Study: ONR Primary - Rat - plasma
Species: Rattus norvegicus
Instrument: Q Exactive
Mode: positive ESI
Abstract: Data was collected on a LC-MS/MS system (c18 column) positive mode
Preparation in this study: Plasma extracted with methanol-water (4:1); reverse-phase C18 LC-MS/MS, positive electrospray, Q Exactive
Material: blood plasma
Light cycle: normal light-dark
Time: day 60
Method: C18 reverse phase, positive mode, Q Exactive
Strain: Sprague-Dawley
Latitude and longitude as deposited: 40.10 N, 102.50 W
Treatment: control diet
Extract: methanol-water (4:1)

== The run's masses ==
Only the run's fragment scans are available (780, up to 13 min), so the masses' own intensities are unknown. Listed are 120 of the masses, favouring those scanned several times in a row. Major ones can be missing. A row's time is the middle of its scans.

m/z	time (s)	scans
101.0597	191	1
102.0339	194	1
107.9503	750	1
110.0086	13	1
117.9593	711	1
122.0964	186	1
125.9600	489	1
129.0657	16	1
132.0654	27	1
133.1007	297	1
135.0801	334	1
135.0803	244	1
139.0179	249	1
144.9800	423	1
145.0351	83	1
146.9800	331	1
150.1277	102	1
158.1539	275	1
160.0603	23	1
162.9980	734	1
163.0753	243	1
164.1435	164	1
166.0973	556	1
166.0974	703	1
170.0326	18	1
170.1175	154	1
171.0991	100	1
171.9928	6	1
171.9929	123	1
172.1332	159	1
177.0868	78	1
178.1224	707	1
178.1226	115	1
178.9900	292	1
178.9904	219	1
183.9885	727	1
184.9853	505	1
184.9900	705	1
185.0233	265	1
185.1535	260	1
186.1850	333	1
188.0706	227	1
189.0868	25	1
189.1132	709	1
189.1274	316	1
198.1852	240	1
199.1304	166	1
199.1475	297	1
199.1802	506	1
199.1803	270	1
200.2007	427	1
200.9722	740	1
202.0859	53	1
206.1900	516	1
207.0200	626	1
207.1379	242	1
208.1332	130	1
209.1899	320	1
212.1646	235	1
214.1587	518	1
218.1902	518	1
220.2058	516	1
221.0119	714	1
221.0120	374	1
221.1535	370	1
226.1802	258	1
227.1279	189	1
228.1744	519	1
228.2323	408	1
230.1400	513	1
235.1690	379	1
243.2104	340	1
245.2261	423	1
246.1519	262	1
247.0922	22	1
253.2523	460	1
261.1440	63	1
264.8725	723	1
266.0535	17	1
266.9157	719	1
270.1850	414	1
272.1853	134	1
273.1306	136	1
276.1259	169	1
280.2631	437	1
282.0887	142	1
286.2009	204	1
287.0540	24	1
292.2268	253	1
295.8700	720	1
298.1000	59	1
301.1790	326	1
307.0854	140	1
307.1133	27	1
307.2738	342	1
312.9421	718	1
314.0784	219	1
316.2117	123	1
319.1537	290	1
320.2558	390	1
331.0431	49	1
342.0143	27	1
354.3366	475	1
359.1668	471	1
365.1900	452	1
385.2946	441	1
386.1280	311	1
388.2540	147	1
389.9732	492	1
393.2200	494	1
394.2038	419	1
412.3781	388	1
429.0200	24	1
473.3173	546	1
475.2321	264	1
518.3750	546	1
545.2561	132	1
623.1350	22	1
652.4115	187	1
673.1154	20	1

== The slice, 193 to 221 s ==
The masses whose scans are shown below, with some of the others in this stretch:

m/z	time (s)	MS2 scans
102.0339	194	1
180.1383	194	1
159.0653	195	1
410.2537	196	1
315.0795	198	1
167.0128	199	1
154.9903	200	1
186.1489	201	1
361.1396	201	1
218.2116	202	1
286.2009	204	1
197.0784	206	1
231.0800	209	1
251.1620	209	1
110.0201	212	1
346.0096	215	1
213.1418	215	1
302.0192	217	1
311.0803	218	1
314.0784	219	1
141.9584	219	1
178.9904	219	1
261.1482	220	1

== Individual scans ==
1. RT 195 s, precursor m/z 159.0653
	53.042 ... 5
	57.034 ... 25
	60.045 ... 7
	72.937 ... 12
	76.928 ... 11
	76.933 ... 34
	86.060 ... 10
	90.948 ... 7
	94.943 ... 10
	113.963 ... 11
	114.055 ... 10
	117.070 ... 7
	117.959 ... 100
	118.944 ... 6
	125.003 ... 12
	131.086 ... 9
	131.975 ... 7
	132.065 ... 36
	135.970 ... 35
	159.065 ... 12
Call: Likely inorganic or metal-containing ion. A better scan would help confirm this.

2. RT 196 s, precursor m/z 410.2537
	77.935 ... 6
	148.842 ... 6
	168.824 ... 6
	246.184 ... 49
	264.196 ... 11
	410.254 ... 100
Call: Tentative composition C22H36NO6+.
Peak assignments:
- 410.254 C22H36NO6+ precursor
- 264.196 C16H26NO2+
- 246.184 C16H24NO+

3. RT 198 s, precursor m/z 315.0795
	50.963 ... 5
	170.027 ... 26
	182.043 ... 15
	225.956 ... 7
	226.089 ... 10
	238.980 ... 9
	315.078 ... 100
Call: The ion is C10H16N2NaO8+. Another ion of the same compound would help confirm this.

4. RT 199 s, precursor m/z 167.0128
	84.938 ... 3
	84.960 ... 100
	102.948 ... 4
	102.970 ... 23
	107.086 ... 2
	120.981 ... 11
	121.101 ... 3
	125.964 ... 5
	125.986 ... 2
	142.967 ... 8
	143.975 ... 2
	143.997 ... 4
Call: Likely inorganic or metal-containing ion.

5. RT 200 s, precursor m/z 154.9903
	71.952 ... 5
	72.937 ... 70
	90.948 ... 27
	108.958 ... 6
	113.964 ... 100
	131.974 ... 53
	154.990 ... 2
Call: Likely inorganic or metal-containing ion.

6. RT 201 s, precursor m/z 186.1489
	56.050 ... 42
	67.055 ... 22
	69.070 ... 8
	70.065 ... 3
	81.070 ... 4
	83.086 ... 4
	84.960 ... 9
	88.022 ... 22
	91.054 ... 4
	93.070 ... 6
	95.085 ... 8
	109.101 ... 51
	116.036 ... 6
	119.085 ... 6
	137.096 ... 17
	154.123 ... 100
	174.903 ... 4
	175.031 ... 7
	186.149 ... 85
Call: [M+H]+ of C10H19NO2; best candidate, uncertain: methyl 2-[1-(aminomethyl)cyclohexyl]acetate, COC(=O)CC1(CN)CCCCC1.
Structure candidates for C10H19NO2 [M+H]+, most likely first:
- methyl 2-[1-(aminomethyl)cyclohexyl]acetate, COC(=O)CC1(CN)CCCCC1 (0.50)
- not listed (0.50)
Peak assignments:
- 186.149 C10H20NO2+ precursor
- 154.123 C9H16NO+ (CH4O lost)
- 137.096 C9H13O+
- 119.085 C9H11+
- 109.101 C8H13+ (C2H7NO2 lost)
- 95.085 C7H11+ (C3H9NO2 lost)
- 93.070 C7H9+
- 91.054 C7H7+
- 81.070 C6H9+
- 69.070 C5H9+
- 67.055 C5H7+
- 56.050 C3H6N+

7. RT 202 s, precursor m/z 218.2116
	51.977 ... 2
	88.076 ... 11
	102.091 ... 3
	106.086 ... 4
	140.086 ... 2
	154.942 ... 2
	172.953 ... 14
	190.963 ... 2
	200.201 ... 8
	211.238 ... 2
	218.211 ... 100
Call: The ion is C12H28NO2+.
Peak assignments:
- 218.211 C12H28NO2+ precursor
- 200.201 C12H26NO+ (H2O lost)

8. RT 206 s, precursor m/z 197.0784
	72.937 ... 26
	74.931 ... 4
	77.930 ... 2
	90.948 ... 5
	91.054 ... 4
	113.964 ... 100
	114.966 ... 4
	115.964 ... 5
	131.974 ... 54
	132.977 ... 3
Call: Likely inorganic or metal-containing ion.

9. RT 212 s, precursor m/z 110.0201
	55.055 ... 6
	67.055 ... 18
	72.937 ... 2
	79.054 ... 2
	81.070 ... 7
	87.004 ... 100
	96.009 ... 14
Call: Unknown.

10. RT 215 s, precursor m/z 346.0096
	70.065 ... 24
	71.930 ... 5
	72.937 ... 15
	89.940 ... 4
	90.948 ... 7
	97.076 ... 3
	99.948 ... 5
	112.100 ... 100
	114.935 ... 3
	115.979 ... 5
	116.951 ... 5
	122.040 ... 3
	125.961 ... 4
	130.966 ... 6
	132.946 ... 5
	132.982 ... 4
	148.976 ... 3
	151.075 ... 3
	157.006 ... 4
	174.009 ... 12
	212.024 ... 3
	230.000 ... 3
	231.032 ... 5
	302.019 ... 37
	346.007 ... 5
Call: Reads as iron adduct ion (FeC10H14N2O8+).

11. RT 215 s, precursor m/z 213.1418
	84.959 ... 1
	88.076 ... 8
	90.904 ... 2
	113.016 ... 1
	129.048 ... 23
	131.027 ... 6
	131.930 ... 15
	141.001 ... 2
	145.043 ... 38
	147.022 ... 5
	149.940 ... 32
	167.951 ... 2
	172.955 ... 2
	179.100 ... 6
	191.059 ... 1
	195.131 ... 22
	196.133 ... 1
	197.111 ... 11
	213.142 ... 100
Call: Losses from the precursor: H2O to 195.131.

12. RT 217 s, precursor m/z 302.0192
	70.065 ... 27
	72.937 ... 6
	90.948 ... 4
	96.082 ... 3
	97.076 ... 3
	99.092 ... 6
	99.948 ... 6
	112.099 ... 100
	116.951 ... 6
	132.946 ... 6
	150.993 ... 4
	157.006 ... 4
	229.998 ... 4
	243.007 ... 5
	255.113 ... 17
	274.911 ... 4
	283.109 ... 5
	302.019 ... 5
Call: By mass alone: 99.092 C5H11N2+, 70.065 C4H8N+. Often a marker: 70.065 (proline immonium); isomers are possible.

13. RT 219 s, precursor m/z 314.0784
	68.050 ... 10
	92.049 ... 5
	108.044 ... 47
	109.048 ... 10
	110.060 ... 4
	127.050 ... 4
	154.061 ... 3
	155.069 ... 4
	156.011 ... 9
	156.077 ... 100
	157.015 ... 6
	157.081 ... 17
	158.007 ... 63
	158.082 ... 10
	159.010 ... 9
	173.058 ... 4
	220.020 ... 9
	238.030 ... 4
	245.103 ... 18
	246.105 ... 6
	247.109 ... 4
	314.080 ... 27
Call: By mass alone: 158.082 C7H12NO3+, 156.077 C6H10N3O2+, 108.044 C6H6NO+, 92.049 C6H6N+, 68.050 C4H6N+.

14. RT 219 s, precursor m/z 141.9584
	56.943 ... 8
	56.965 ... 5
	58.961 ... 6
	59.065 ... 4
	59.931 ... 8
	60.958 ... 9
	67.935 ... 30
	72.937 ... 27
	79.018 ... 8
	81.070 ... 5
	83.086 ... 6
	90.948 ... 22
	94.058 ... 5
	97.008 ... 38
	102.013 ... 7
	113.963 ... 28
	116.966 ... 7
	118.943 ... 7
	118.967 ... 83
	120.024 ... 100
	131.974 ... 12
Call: Likely inorganic or metal-containing ion.

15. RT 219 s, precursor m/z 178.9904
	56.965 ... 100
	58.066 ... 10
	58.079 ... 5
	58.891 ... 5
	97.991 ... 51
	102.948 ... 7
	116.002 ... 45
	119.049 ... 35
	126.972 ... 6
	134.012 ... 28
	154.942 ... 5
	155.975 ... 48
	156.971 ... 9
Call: Likely inorganic or metal-containing ion.

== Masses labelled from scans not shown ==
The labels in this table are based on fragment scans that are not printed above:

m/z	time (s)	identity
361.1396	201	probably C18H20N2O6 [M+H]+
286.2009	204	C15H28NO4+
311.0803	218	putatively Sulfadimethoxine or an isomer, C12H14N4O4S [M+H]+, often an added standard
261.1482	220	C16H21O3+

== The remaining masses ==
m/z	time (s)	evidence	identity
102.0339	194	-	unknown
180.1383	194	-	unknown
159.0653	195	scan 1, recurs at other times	probably an inorganic or metal-containing ion (perhaps background, or a peak's tail)
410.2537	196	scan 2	tentatively C22H36NO6+
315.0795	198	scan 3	probably C10H16N2NaO8+
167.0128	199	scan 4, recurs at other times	probably an inorganic or metal-containing ion (perhaps background, or a peak's tail)
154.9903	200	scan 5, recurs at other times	probably an inorganic or metal-containing ion (perhaps background, or a peak's tail)
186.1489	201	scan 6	tentatively methyl 2-[1-(aminomethyl)cyclohexyl]acetate, C10H19NO2 [M+H]+
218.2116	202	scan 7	C12H28NO2+
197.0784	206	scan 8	probably an inorganic or metal-containing ion
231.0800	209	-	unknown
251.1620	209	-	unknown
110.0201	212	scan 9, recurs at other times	unknown (perhaps background, or a peak's tail)
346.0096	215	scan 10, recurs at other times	probably an iron adduct ion (perhaps background, or a peak's tail)
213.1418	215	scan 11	unknown
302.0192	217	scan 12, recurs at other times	unknown (perhaps background, or a peak's tail)
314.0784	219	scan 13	unknown
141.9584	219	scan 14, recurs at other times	probably an inorganic or metal-containing ion (perhaps background, or a peak's tail)
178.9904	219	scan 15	probably an inorganic or metal-containing ion